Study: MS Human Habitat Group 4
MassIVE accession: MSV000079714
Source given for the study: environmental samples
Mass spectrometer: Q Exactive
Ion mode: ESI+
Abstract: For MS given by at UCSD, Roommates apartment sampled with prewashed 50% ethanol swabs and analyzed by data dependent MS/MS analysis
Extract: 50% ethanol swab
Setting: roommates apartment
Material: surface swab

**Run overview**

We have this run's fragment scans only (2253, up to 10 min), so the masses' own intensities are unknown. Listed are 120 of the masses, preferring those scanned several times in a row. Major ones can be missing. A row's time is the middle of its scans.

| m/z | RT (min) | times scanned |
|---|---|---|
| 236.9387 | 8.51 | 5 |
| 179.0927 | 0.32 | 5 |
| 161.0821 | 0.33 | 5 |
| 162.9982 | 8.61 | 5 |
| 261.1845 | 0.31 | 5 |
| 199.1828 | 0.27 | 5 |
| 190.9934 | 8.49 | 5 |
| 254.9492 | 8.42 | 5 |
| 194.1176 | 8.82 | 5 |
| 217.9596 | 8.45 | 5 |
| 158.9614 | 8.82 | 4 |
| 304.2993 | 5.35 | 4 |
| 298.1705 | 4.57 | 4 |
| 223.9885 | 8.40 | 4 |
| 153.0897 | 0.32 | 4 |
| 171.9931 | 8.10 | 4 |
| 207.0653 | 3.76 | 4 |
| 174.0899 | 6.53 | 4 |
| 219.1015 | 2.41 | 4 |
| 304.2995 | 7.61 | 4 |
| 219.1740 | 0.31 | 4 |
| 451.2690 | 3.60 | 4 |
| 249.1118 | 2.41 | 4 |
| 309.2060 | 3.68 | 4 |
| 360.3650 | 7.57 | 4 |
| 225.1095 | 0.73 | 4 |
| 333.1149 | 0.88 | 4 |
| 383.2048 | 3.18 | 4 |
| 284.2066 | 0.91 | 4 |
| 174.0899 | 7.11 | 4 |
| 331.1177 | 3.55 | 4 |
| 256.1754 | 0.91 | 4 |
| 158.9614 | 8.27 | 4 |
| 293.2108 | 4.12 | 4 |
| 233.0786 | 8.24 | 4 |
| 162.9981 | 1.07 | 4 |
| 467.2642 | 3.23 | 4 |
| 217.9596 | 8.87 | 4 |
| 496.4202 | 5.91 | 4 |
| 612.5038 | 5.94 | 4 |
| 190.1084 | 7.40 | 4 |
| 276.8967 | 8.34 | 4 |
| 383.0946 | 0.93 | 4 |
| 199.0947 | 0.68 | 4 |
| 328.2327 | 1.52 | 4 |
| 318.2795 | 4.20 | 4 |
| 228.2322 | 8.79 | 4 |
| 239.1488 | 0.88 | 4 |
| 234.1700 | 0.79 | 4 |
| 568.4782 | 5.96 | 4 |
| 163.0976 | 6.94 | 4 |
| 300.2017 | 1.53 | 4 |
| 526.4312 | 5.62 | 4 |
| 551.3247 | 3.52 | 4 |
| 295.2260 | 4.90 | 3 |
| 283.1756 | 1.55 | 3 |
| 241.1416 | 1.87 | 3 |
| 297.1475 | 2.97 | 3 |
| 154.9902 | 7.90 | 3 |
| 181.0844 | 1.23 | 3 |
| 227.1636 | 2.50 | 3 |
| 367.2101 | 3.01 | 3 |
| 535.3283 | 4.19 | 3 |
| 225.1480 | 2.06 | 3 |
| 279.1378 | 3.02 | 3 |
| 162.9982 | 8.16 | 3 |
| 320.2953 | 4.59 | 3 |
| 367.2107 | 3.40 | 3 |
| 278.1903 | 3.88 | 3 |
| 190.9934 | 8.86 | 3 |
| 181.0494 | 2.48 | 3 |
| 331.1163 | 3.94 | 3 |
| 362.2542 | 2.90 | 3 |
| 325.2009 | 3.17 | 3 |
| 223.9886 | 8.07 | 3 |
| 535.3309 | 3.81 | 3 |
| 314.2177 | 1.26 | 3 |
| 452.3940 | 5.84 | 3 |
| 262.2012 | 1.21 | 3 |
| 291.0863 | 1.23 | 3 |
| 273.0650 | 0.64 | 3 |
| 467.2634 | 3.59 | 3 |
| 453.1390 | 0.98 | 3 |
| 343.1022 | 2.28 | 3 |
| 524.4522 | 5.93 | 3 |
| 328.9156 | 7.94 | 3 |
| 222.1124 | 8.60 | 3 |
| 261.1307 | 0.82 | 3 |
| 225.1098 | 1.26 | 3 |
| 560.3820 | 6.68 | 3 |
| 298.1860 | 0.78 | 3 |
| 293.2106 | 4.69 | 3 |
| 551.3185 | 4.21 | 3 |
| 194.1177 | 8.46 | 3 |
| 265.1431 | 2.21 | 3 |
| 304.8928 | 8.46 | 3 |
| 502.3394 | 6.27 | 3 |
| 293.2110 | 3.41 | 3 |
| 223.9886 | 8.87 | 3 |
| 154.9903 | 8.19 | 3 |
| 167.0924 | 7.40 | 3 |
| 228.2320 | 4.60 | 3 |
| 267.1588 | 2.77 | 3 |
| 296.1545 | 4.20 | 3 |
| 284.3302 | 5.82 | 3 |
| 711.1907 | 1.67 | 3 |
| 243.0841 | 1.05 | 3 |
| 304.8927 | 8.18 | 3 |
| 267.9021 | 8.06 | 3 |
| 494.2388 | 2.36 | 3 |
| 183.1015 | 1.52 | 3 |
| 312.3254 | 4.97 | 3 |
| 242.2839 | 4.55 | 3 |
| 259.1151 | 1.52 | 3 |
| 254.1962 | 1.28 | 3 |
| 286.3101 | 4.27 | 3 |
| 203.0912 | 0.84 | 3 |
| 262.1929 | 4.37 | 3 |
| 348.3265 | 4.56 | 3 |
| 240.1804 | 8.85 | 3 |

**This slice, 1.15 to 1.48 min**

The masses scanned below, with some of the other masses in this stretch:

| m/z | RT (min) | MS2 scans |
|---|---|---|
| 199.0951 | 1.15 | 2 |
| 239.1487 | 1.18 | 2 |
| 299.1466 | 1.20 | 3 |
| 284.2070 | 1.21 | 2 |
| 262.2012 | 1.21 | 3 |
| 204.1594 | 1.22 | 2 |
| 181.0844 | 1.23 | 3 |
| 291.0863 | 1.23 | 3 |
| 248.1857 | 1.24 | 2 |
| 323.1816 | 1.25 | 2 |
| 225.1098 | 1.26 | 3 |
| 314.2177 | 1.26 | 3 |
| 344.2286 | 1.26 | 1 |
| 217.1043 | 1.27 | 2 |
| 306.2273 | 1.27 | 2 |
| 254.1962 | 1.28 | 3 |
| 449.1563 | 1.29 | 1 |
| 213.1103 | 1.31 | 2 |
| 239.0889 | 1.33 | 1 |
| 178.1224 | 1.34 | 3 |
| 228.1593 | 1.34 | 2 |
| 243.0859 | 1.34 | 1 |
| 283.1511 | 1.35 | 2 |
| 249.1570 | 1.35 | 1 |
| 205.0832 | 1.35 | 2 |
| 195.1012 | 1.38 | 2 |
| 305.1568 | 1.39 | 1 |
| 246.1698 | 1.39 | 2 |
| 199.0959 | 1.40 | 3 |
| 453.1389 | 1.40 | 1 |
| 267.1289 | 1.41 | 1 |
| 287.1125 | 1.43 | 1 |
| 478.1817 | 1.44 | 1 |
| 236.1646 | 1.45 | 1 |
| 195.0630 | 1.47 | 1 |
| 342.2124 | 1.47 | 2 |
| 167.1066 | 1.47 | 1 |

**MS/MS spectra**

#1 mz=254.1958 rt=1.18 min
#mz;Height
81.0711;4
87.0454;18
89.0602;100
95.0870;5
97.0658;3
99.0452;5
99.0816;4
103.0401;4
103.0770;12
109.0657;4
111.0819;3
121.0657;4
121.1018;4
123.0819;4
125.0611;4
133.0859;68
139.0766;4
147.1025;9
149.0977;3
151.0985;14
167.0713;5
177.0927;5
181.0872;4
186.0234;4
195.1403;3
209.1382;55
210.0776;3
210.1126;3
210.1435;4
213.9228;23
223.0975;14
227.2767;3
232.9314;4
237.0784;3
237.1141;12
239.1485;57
Tentative composition C11H28NO5+. Confidence 0.62.
Peak formulas, by exact mass:
209.1382 = C9H21O5+ (C2H7N lost)
121.1018 = C9H13+
109.0657 = C7H9O+
89.0602 = C4H9O2+

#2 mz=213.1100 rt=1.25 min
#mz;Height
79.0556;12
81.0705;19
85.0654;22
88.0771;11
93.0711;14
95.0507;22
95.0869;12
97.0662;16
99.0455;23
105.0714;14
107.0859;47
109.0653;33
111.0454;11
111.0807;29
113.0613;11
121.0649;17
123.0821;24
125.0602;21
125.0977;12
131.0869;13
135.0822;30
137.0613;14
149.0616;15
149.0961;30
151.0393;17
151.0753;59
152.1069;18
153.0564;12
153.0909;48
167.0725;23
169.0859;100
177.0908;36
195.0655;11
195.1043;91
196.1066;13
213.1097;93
Tentative composition C9H18NaO4+. The call may need more than this one scan.

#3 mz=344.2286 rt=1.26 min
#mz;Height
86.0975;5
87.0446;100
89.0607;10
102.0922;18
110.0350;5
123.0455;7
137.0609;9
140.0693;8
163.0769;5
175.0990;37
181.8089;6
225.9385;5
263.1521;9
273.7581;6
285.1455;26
Tentative composition C14H34NO8+. A better scan would help confirm this. Confidence 0.79.
Peak formulas, by exact mass:
175.0990 = C11H13NO+•
89.0607 = C4H9O2+
87.0446 = C4H7O2+

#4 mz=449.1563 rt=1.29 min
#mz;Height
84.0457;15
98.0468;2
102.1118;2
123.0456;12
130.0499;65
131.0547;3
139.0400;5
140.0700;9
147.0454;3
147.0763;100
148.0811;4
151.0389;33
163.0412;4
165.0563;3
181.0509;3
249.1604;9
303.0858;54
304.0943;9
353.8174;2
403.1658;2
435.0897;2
Ion C21H25N2O9+, likely [M+H]+ of C21H24N2O9; structure open. Confidence 0.88.
Peak formulas, by exact mass:
303.0858 = C16H15O6+
249.1604 = C14H21N2O2+
151.0389 = C8H7O3+
147.0763 = C5H11N2O3+
140.0700 = C7H10NO2+
139.0400 = C7H7O3+
130.0499 = C5H8NO3+
Structure candidates for C21H24N2O9 [M+H]+, most likely first:
NC(=O)CCC(NCc1c(O)cc(O)c2c1OC(c1ccc(O)c(O)c1)C(O)C2)C(=O)O (in silico), p=15%
something else, p=85%

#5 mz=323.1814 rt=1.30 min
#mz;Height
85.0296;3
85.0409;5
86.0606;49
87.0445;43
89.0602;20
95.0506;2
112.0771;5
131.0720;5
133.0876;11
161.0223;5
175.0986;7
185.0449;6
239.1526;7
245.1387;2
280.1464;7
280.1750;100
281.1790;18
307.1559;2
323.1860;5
Precursor loses HNCO to 280.1750. Low-mass fragments fit 89.0602 C4H9O2+, 87.0445 C4H7O2+, 86.0606 C4H8NO+. Often a marker: 89.0602 (polyethylene glycol unit); isomers are possible. Candidate ion formulas, none certain: C13H27N2O7+, score 0.35. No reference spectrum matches.

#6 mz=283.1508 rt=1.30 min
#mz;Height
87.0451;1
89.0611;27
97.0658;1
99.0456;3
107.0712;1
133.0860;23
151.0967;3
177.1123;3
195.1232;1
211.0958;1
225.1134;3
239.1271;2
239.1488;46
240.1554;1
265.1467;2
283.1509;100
Low-mass fragments fit 151.0967 C6H15O4+. No confident formula. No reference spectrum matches.

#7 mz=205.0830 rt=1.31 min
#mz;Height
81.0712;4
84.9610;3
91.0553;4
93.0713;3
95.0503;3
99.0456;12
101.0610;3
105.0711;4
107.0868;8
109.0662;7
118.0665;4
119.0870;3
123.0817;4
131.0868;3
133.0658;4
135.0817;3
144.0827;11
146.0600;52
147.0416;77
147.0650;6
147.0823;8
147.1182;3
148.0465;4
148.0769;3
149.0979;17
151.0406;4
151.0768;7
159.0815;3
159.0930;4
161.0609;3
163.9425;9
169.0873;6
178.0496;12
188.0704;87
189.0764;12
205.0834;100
Tentative composition C10H14NaO3+. Much of the strong signal is not assigned to this ion.

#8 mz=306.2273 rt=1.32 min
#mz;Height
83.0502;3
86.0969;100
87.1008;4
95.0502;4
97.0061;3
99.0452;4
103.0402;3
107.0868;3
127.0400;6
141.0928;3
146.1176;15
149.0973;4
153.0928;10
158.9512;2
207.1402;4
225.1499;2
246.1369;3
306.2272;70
Tentative composition C15H32NO5+. Confidence 0.51.
Peak formulas, by exact mass:
306.2272 = precursor
146.1176 = C7H16NO2+
127.0400 = C6H7O3+
86.0969 = C5H12N+

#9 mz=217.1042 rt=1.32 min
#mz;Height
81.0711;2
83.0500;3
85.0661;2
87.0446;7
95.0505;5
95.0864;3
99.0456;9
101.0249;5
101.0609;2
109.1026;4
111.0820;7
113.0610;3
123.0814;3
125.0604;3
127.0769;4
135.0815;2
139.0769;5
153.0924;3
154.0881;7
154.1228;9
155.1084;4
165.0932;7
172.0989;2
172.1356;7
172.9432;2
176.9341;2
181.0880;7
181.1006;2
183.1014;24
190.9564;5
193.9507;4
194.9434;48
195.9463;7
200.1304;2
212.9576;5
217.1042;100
Likely inorganic or metal-containing ion. A better scan would help confirm this. Confidence 0.78.

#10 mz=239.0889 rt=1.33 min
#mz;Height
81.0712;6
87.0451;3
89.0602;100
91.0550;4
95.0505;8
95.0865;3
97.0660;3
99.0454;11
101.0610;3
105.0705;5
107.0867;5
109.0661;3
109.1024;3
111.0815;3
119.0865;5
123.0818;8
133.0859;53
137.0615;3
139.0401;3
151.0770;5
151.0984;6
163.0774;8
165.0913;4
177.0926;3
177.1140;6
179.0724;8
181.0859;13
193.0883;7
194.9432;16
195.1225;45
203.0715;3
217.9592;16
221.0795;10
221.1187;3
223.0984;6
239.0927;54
Precursor loses H2O to 221.0795. Low-mass fragments fit 89.0602 C4H9O2+. Often a marker: 89.0602 (polyethylene glycol unit); isomers are possible. No confident formula. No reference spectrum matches.

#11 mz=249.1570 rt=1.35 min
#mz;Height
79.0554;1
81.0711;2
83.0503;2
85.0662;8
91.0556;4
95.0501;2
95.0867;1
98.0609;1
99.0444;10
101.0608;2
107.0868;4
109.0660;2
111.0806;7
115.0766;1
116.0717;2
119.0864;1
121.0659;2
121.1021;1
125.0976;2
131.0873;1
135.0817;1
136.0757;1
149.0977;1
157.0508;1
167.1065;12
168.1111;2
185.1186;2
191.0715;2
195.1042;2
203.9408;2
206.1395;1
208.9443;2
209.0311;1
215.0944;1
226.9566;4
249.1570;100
Composition C12H22N2NaO2+; not identified further. This ion alone may not settle the call.

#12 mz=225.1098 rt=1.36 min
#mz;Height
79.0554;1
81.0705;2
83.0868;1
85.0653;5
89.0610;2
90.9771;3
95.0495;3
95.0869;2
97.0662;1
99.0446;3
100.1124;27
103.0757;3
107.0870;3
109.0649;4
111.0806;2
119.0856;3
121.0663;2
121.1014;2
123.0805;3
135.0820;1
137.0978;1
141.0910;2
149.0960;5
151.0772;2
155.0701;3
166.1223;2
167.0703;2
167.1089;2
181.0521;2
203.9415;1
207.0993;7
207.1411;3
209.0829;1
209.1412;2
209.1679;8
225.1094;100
Ion C10H18NaO4+, likely [M+Na]+ of C10H18O4; structure open.

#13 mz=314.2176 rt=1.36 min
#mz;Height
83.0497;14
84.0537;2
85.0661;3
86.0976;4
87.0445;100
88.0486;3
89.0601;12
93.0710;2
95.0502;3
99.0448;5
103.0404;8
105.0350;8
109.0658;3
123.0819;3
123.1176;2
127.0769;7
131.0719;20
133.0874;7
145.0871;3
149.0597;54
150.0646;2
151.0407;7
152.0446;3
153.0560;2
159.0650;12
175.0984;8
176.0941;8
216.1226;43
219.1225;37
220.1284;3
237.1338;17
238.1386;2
Tentative composition C13H32NO7+. The call may need more than this one scan. Confidence 0.60.
Peak formulas, by exact mass:
237.1338 = C10H21O6+
219.1225 = C10H19O5+
216.1226 = C10H18NO4+
159.0650 = C7H11O4+
149.0597 = C9H9O2+
99.0448 = C5H7O2+
89.0601 = C4H9O2+
87.0445 = C4H7O2+
83.0497 = C5H7O+

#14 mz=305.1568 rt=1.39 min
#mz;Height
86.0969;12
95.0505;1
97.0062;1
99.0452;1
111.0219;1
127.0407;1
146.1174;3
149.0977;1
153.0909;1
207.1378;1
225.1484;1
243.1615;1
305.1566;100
Low-mass fragments fit 146.1174 C7H16NO2+, 86.0969 C5H12N+. Often a marker: 86.0969 (leucine or isoleucine immonium); isomers are possible. No confident formula. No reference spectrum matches.

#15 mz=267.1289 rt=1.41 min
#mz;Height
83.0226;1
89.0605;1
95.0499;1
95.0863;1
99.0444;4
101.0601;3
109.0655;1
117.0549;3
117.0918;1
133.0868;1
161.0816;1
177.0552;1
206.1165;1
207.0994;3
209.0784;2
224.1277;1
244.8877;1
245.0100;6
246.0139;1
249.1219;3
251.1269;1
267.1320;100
No confident formula. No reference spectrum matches.

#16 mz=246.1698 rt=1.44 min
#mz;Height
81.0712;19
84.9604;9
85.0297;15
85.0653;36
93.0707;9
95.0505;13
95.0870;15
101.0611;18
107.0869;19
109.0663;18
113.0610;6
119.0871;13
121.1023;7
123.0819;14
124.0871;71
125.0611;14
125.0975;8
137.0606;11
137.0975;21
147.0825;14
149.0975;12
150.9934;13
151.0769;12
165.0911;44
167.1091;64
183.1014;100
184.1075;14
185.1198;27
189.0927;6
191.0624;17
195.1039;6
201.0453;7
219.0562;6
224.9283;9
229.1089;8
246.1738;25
Composition C12H24NO4+; not identified further. A better scan would help confirm this.

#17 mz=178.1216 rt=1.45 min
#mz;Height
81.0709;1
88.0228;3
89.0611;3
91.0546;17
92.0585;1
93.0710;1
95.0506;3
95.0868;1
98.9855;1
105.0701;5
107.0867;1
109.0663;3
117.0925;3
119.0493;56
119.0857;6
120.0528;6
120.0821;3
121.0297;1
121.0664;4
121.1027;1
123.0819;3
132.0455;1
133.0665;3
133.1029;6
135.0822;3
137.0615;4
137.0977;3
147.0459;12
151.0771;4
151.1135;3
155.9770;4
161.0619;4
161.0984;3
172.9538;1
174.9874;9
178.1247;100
Precursor loses C3H9N to 119.0493. Low-mass fragments fit 119.0857 C9H11+, 105.0701 C8H9+, 91.0546 C7H7+. Often a marker: 91.0546 (benzyl or tropylium); isomers are possible. No confident formula. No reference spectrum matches.

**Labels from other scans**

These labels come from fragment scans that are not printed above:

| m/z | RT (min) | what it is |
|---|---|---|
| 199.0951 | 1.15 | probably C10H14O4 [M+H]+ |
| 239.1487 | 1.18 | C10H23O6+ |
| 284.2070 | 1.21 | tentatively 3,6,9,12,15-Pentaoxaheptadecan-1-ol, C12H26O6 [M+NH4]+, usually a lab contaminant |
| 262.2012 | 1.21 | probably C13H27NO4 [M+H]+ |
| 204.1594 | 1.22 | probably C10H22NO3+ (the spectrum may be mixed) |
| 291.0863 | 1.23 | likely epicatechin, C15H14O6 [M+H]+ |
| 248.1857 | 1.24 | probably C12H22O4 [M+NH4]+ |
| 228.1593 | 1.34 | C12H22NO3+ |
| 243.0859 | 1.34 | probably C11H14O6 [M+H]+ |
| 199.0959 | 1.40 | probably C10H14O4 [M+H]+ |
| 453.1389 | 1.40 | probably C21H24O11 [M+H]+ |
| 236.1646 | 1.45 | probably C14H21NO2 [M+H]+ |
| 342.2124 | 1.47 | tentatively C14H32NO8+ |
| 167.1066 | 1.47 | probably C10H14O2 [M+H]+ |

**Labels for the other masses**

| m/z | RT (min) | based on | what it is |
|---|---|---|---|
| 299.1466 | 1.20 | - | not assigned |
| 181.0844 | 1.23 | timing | probably [M+H-H2O]+ of the molecule that gives 199.0951 (C10H14O4) |
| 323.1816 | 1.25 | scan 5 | not assigned |
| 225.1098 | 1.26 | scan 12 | probably C10H18O4 [M+Na]+ |
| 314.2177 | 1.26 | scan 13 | tentatively C13H32NO7+ |
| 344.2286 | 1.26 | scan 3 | tentatively C14H34NO8+ |
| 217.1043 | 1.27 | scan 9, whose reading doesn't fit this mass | not assigned |
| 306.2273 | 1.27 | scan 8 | tentatively C15H32NO5+ |
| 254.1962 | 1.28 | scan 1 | tentatively C11H28NO5+ |
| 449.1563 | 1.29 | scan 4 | probably C21H24N2O9 [M+H]+ |
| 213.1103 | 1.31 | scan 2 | tentatively C9H18NaO4+ |
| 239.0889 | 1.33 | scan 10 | not assigned |
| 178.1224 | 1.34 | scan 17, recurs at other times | not assigned (perhaps background, or a peak's tail) |
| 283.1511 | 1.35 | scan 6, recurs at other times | not assigned (perhaps background, or a peak's tail) |
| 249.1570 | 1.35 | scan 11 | probably C12H22N2NaO2+ |
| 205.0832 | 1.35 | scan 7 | tentatively C10H14NaO3+ (the spectrum may be mixed) |
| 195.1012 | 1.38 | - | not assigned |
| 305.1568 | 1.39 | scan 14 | not assigned |
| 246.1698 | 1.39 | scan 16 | probably C12H24NO4+ |
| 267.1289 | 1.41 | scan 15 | not assigned |
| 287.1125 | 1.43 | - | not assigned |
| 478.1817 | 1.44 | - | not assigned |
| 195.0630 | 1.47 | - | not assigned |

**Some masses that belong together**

- At 1.15 min, 2 masses probably come from one molecule, C10H14O4: 199.0951 [M+H]+ and 181.0844 [M+H-H2O]+.